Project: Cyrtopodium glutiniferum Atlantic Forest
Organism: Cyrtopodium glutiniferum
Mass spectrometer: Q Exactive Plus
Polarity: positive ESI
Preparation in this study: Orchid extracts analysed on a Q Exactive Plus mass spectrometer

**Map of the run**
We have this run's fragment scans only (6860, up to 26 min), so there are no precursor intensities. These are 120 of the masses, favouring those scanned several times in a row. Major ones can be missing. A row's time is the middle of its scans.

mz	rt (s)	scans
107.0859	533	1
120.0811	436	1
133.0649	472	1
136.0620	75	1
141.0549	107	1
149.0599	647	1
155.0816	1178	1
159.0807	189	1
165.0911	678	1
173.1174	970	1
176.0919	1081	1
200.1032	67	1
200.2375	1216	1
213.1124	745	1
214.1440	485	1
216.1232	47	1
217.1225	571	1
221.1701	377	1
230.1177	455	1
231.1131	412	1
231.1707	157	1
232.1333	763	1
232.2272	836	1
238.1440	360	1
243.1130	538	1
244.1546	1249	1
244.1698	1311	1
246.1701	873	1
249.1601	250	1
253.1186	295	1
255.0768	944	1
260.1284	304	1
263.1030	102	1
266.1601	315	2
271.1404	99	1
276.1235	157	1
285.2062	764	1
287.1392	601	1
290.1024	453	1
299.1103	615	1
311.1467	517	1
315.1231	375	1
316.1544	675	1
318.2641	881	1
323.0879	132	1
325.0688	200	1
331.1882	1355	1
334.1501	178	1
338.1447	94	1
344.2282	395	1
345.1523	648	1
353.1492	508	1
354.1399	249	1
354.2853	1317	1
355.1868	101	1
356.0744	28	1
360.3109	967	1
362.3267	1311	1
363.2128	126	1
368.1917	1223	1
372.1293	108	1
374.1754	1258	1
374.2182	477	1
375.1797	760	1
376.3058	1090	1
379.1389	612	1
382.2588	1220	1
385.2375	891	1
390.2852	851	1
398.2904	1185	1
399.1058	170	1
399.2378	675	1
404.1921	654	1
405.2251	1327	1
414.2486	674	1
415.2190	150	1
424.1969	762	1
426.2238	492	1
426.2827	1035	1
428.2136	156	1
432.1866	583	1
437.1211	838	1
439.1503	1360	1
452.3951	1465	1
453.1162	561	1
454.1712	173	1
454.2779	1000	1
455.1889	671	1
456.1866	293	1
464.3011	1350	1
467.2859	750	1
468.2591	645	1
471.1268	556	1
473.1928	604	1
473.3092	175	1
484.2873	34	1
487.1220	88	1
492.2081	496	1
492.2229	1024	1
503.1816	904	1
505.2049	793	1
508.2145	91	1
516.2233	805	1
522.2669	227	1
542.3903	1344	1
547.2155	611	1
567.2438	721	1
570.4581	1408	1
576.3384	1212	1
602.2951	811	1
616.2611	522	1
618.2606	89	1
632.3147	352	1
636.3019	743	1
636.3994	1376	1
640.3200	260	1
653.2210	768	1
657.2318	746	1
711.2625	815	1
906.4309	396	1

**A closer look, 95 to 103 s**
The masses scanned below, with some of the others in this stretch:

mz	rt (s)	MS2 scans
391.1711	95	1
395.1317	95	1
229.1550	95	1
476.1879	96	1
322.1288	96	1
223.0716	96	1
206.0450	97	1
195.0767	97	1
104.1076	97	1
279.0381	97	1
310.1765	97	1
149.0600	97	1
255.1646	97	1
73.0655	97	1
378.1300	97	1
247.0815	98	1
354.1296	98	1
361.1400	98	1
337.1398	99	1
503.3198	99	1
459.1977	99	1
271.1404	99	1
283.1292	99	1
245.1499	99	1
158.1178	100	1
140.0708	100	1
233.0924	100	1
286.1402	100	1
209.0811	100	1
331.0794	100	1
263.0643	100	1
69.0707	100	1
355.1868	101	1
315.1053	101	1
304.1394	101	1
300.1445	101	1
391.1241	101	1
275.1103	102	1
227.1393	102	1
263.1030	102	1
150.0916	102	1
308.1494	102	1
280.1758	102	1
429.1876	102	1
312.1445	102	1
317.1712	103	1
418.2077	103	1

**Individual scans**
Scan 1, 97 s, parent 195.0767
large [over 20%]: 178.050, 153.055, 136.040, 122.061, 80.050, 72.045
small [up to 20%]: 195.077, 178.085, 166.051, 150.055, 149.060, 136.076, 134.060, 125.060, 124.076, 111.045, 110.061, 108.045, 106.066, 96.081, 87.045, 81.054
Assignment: Ion formula C9H11N2O3+; adduct and structure open. Confidence 0.98.
Peaks: m/z 72.045 C3H6NO+ | m/z 80.050 C5H6N+ | m/z 87.045 C4H7O2+ | m/z 96.081 C6H10N+ loss of C3HNO3 | m/z 106.066 C7H8N+ loss of C2H3NO3 | m/z 108.045 C6H6NO+ loss of C3H5NO2 | m/z 110.061 C6H8NO+ loss of C3H3NO2 | m/z 111.045 C6H7O2+ loss of C3H4N2O | m/z 122.061 C7H8NO+ loss of C2H3NO2 | m/z 124.076 C7H10NO+ loss of C2HNO2 | m/z 125.060 C7H9O2+ loss of C2H2N2O | m/z 134.060 C8H8NO+ loss of CH3NO2 | m/z 136.040 C7H6NO2+ loss of C2H5NO | m/z 136.076 C8H10NO+ loss of CHNO2 | m/z 150.055 C8H8NO2+ loss of CH3NO | m/z 153.055 C8H9O3+ loss of CH2N2 | m/z 166.051 C8H8NO3+ loss of CH3N | m/z 178.050 C9H8NO3+ loss of NH3 | m/z 195.077 C9H11N2O3+ precursor

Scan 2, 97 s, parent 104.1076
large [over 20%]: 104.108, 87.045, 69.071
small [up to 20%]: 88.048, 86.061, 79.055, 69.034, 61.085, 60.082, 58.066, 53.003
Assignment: Precursor loses H2O + NH3 to 69.071, C2H6O to 58.066. Formula: undetermined. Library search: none.

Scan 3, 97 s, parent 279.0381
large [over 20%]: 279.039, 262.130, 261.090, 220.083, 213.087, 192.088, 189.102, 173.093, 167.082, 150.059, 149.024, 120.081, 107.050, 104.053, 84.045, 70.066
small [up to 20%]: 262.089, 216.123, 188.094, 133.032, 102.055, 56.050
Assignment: By mass alone: 167.082 C8H11N2O2+, 149.024 C8H5O3+, 102.055 C4H8NO2+, 84.045 C4H6NO+, 70.066 C4H8N+. Formula: undetermined. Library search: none.

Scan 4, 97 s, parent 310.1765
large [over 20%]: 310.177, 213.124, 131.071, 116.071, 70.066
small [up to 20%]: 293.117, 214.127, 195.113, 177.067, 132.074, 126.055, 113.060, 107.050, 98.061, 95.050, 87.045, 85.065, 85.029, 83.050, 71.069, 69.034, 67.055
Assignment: Ion C15H24N3O4+, likely [M+H]+ of C15H23N3O4; structure open. Confidence 1.00.
Chance of each structure for C15H23N3O4 [M+H]+: Pro-Pro-Pro, O=C(O)C1CCCN1C(=O)C1CCCN1C(=O)C1CCCN1: 50% | none of these: 50%
Peaks: m/z 67.055 C5H7+ | m/z 70.066 C4H8N+ | m/z 83.050 C5H7O+ | m/z 85.029 C4H5O2+ | m/z 85.065 C5H9O+ | m/z 95.050 C6H7O+ | m/z 98.061 C5H8NO+ | m/z 107.050 C7H7O+ | m/z 113.060 C6H9O2+ | m/z 116.071 C5H10NO2+ | m/z 126.055 C6H8NO2+ | m/z 131.071 C6H11O3+ | m/z 195.113 C10H15N2O2+ | m/z 213.124 C10H17N2O3+ loss of C5H7NO | m/z 310.177 C15H24N3O4+ precursor

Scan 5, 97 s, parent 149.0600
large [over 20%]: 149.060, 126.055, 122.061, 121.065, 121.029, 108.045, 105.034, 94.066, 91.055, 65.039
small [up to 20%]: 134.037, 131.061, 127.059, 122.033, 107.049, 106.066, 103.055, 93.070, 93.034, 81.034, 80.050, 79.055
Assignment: Best ion formula, uncertain: C9H9O2+.

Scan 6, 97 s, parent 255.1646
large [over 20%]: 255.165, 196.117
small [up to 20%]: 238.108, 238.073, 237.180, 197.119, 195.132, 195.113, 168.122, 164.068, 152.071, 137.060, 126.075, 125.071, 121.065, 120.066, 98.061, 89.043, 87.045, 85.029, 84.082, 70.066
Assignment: Best ion formula, uncertain: C11H20N5O2+. The selected precursor is its M+1 isotope peak.

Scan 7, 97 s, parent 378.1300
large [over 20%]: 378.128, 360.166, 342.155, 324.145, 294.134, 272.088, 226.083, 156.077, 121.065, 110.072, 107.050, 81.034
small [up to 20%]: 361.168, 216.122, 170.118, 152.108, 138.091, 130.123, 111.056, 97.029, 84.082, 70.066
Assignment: Ion C17H20N3O7+, likely [M+H]+ of C17H19N3O7; structure open. Confidence 0.87.
Peaks: m/z 70.066 C4H8N+ | m/z 81.034 C5H5O+ | m/z 84.082 C5H10N+ | m/z 97.029 C5H5O2+ | m/z 107.050 C7H7O+ | m/z 110.072 C5H8N3+ | m/z 111.056 C5H7N2O+ | m/z 121.065 C8H9O+ | m/z 138.091 C8H12NO+ | m/z 152.108 C9H14NO+ | m/z 156.077 C6H10N3O2+ | m/z 170.118 C9H16NO2+ | m/z 226.083 C9H12N3O4+ | m/z 272.088 C10H14N3O6+ | m/z 294.134 C15H20NO5+ loss of C2N2O2 | m/z 378.128 C17H20N3O7+ precursor

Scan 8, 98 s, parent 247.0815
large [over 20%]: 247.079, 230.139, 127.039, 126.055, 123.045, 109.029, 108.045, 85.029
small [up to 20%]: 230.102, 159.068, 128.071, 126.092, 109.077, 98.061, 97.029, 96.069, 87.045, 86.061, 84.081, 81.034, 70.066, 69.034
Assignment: Precursor loses C6H10O5 to 85.029. By mass alone: 128.071 C6H10NO2+, 127.039 C6H7O3+, 126.092 C7H12NO+, 126.055 C6H8NO2+, 123.045 C7H7O2+, 109.077 C6H9N2+, 109.029 C6H5O2+, 108.045 C6H6NO+, 98.061 C5H8NO+, 97.029 C5H5O2+, 87.045 C4H7O2+, 86.061 C4H8NO+, 85.029 C4H5O2+, 84.081 C5H10N+, 81.034 C5H5O+, 70.066 C4H8N+. Formula: undetermined. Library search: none.

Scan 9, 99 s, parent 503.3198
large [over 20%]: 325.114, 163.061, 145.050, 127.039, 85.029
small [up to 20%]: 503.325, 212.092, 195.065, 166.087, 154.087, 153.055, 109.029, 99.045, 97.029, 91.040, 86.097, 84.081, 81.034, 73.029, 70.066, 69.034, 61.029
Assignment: By mass alone: 163.061 C6H11O5+, 154.087 C8H12NO2+, 145.050 C6H9O4+, 127.039 C6H7O3+, 97.029 C5H5O2+, 91.040 C3H7O3+, 86.097 C5H12N+, 85.029 C4H5O2+, 69.034 C4H5O+. Formula: undetermined. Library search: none.

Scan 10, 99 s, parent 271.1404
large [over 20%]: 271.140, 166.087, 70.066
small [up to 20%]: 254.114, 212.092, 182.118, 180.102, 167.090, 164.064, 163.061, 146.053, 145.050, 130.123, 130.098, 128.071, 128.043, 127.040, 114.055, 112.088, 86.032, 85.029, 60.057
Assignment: Ion C11H19N4O4+, likely [M+H]+ of C11H18N4O4; structure open. Confidence 0.83.
Peaks: m/z 70.066 C4H8N+ | m/z 85.029 C4H5O2+ | m/z 112.088 C5H10N3+ | m/z 114.055 C5H8NO2+ | m/z 127.040 C6H7O3+ | m/z 128.071 C6H10NO2+ | m/z 130.098 C5H12N3O+ | m/z 130.123 C7H16NO+ | m/z 145.050 C6H9O4+ | m/z 166.087 C9H12NO2+ | m/z 180.102 C10H14NO2+ loss of CH5N3O2 | m/z 182.118 C10H16NO2+ loss of CH3N3O2 | m/z 212.092 C10H14NO4+ loss of CH5N3 | m/z 271.140 C11H19N4O4+ precursor

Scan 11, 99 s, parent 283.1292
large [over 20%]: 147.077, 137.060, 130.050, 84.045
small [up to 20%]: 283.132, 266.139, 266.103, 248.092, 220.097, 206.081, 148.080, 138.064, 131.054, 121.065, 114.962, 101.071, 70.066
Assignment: Ion C13H19N2O5+, likely [M+H]+ of C13H18N2O5; structure open. Confidence 0.97.
Chance of each structure for C13H18N2O5 [M+H]+: COc1cc(CNC(CCC(N)=O)C(=O)O)ccc1O: 13% | COc1cc(CNC(=O)CCC(N)C(=O)O)ccc1O (in silico): 6% | none of these: 81%
Peaks: m/z 70.066 C4H8N+ | m/z 84.045 C4H6NO+ | m/z 121.065 C8H9O+ | m/z 130.050 C5H8NO3+ | m/z 137.060 C8H9O2+ | m/z 147.077 C5H11N2O3+ | m/z 283.132 C13H19N2O5+ precursor

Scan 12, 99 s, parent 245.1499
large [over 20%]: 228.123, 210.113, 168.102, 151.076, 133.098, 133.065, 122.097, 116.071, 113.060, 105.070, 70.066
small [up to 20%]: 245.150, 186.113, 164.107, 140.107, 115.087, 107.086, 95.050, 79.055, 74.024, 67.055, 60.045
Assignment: Ion formula C11H21N2O4+; adduct and structure open. Confidence 0.99.
Peaks: m/z 60.045 C2H6NO+ | m/z 67.055 C5H7+ | m/z 70.066 C4H8N+ | m/z 74.024 C2H4NO2+ | m/z 79.055 C6H7+ | m/z 95.050 C6H7O+ | m/z 105.070 C8H9+ | m/z 107.086 C8H11+ | m/z 113.060 C6H9O2+ | m/z 115.087 C5H11N2O+ | m/z 116.071 C5H10NO2+ | m/z 122.097 C8H12N+ | m/z 133.065 C9H9O+ | m/z 133.098 C5H13N2O2+ | m/z 140.107 C8H14NO+ | m/z 151.076 C9H11O2+ | m/z 164.107 C10H14NO+ | m/z 168.102 C9H14NO2+ loss of C2H7NO2 | m/z 186.113 C9H16NO3+ loss of C2H5NO | m/z 210.113 C11H16NO3+ loss of H2O + NH3 | m/z 228.123 C11H18NO4+ loss of NH3 | m/z 245.150 C11H21N2O4+ precursor

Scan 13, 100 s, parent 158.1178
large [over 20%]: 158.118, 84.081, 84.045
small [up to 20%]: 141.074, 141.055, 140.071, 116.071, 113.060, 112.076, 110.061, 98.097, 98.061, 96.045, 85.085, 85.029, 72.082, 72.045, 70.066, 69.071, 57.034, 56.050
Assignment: Ion C8H16NO2+, likely [M+H]+ of C8H15NO2; structure open. Confidence 0.92.
Peaks: m/z 69.071 C5H9+ loss of C3H7NO2 | m/z 70.066 C4H8N+ loss of C4H8O2 | m/z 84.045 C4H6NO+ loss of C4H10O | m/z 84.081 C5H10N+ loss of C3H6O2 | m/z 98.061 C5H8NO+ loss of C3H8O | m/z 98.097 C6H12N+ loss of C2H4O2 | m/z 110.061 C6H8NO+ | m/z 112.076 C6H10NO+ loss of C2H6O | m/z 158.118 C8H16NO2+ precursor

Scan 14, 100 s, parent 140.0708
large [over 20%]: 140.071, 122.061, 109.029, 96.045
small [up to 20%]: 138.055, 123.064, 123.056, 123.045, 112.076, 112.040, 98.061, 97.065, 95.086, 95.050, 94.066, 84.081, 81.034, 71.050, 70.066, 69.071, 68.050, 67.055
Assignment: Ion formula C7H10NO2+; adduct and structure open. Confidence 0.97.
Peaks: m/z 67.055 C5H7+ loss of C2H3NO2 | m/z 68.050 C4H6N+ loss of C3H4O2 | m/z 69.071 C5H9+ loss of C2HNO2 | m/z 70.066 C4H8N+ loss of C3H2O2 | m/z 71.050 C4H7O+ loss of C3H3NO | m/z 81.034 C5H5O+ loss of C2H5NO | m/z 84.081 C5H10N+ loss of C2O2 | m/z 94.066 C6H8N+ loss of CH2O2 | m/z 95.050 C6H7O+ loss of CH3NO | m/z 96.045 C5H6NO+ loss of C2H4O | m/z 97.065 C6H9O+ loss of HNCO | m/z 98.061 C5H8NO+ loss of C2H2O | m/z 109.029 C6H5O2+ loss of CH5N | m/z 112.040 C5H6NO2+ loss of C2H4 | m/z 112.076 C6H10NO+ loss of CO | m/z 122.061 C7H8NO+ loss of H2O | m/z 123.045 C7H7O2+ loss of NH3 | m/z 140.071 C7H10NO2+ precursor

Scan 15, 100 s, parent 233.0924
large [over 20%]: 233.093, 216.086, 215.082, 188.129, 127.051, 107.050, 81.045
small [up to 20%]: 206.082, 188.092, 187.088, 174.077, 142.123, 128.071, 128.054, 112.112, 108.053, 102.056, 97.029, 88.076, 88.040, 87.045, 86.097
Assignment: Ion C12H13N2O3+, likely [M+H]+ of C12H12N2O3; structure open. Confidence 0.81.
Peaks: m/z 81.045 C4H5N2+ | m/z 87.045 C4H7O2+ | m/z 88.040 C3H6NO2+ | m/z 97.029 C5H5O2+ | m/z 102.056 C4H8NO2+ | m/z 107.050 C7H7O+ | m/z 127.051 C5H7N2O2+ | m/z 128.071 C6H10NO2+ | m/z 187.088 C11H11N2O+ loss of CH2O2 | m/z 206.082 C11H12NO3+ loss of HCN | m/z 215.082 C12H11N2O2+ loss of H2O | m/z 233.093 C12H13N2O3+ precursor

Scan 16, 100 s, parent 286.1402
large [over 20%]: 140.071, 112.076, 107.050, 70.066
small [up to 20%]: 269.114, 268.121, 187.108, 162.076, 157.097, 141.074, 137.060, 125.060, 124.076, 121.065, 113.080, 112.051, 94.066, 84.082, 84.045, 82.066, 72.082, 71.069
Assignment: Ion C12H20N3O5+, likely [M+H]+ of C12H19N3O5; structure open. Confidence 0.94.
Chance of each structure for C12H19N3O5 [M+H]+: CC(=O)N1CCCC1C(=O)NC(CCC(N)=O)C(=O)O (in silico): 15% | none of these: 85%
Peaks: m/z 70.066 C4H8N+ | m/z 72.082 C4H10N+ | m/z 82.066 C5H8N+ | m/z 84.082 C5H10N+ | m/z 107.050 C7H7O+ | m/z 112.051 C4H6N3O+ | m/z 112.076 C6H10NO+ | m/z 121.065 C8H9O+ | m/z 124.076 C7H10NO+ | m/z 137.060 C8H9O2+ | m/z 140.071 C7H10NO2+ | m/z 157.097 C7H13N2O2+ | m/z 162.076 C6H12NO4+ | m/z 187.108 C8H15N2O3+ loss of C4H5NO2 | m/z 269.114 C12H17N2O5+ loss of NH3

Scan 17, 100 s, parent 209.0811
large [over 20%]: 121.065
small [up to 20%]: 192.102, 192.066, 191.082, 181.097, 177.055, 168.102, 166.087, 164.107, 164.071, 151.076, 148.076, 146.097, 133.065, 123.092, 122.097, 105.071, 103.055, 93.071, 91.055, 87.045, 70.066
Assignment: Ion formula C11H13O4+; adduct and structure open. Confidence 1.00.
Peaks: m/z 93.071 C7H9+ | m/z 121.065 C8H9O+ loss of C3H4O3 | m/z 151.076 C9H11O2+ loss of C2H2O2

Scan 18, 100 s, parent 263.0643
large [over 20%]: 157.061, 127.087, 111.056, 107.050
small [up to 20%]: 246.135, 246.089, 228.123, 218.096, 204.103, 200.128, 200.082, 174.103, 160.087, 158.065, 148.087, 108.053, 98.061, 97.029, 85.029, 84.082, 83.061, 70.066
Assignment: Ion formula C10H12N2NaO5+; adduct and structure open. Another ion of the same compound would help confirm this. Confidence 0.93.
Peaks: m/z 97.029 C5H5O2+ | m/z 107.050 C7H7O+ | m/z 111.056 C5H7N2O+ | m/z 127.087 C6H11N2O+ | m/z 157.061 C6H9N2O3+

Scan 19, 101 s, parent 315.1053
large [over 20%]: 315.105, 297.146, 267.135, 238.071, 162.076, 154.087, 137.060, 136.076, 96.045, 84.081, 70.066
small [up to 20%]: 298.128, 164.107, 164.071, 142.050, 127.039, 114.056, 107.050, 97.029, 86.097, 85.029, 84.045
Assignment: Comes out with scan 10, and the two masses fit one molecule, C11H18N4O4, as [M+H]+ there and [M+2Na-H]+ here. Without that clue: By mass alone: 154.087 C8H12NO2+, 142.050 C6H8NO3+, 136.076 C8H10NO+, 127.039 C6H7O3+, 114.056 C5H8NO2+, 107.050 C7H7O+, 97.029 C5H5O2+, 96.045 C5H6NO+, 86.097 C5H12N+, 85.029 C4H5O2+, 84.081 C5H10N+, 84.045 C4H6NO+, 70.066 C4H8N+. Formula: undetermined. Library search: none.

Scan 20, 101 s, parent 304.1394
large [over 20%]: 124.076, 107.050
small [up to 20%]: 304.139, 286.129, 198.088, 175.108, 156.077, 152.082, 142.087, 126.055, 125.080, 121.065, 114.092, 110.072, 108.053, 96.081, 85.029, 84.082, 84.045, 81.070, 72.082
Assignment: Ion formula C13H22NO7+; adduct and structure open. Confidence 1.00.
Peaks: m/z 107.050 C7H7O+ | m/z 304.139 C13H22NO7+ precursor

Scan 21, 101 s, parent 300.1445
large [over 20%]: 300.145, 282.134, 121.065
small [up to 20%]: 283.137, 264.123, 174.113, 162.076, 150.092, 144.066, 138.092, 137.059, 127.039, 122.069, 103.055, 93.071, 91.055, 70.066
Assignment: Ion C14H22NO6+, likely [M+H]+ of C14H21NO6; structure open. Confidence 0.99.
Chance of each structure for C14H21NO6 [M+H]+: Oc1ccc(CCNCC2(O)OCC(O)C(O)C2O)cc1 (in silico): 6% | OCC1OC(O)(CNCCc2ccc(O)cc2)C(O)C1O (in silico): 5% | none of these: 89%
Peaks: m/z 93.071 C7H9+ | m/z 121.065 C8H9O+ | m/z 144.066 C6H10NO3+ | m/z 150.092 C9H12NO+ | m/z 162.076 C6H12NO4+ | m/z 282.134 C14H20NO5+ loss of H2O | m/z 300.145 C14H22NO6+ precursor

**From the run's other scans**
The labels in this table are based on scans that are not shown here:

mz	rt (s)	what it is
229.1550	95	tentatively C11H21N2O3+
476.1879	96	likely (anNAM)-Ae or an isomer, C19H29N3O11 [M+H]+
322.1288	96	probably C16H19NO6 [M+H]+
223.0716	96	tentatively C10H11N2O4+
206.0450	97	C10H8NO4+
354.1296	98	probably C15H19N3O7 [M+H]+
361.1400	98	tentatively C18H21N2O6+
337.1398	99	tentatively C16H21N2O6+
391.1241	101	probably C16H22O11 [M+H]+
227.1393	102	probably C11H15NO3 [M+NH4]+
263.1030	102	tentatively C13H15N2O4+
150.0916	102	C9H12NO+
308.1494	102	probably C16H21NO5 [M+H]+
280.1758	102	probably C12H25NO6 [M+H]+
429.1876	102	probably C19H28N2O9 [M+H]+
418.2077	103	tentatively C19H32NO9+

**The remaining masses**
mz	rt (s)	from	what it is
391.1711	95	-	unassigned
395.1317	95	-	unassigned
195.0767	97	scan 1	C9H11N2O3+
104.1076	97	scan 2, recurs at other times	unassigned (perhaps background, or a peak's tail)
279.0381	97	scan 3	unassigned
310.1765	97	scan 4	probably C15H23N3O4 [M+H]+
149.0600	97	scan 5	tentatively C9H9O2+
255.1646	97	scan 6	perhaps an isotope peak of C11H20N5O2+
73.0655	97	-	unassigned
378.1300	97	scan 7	probably C17H19N3O7 [M+H]+
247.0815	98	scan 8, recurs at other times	unassigned (perhaps background, or a peak's tail)
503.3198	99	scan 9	unassigned
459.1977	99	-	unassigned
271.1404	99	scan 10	probably C11H18N4O4 [M+H]+
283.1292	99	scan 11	probably C13H18N2O5 [M+H]+
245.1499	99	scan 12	C11H21N2O4+
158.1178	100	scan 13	probably C8H15NO2 [M+H]+
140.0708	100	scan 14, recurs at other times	C7H10NO2+ (perhaps background, or a peak's tail)
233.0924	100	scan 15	probably C12H12N2O3 [M+H]+
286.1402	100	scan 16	probably C12H19N3O5 [M+H]+
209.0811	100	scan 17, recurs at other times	C11H13O4+ (perhaps background, or a peak's tail)
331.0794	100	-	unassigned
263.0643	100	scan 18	probably C10H12N2NaO5+
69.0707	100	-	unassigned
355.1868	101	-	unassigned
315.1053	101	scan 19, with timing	probably [M+2Na-H]+ of the molecule that gives 271.1404 (C11H18N4O4)
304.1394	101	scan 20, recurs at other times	C13H22NO7+ (perhaps background, or a peak's tail)
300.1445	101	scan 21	probably C14H21NO6 [M+H]+
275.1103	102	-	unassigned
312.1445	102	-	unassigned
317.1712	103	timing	probably [M+NH4]+ of the molecule that gives 300.1445 (C14H21NO6)

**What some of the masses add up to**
- At 99 s, 2 masses probably come from one molecule, C11H18N4O4: 271.1404 [M+H]+ and 315.1053 [M+2Na-H]+.
- At 101 s, 2 masses probably come from one molecule, C14H21NO6: 300.1445 [M+H]+ and 317.1712 [M+NH4]+.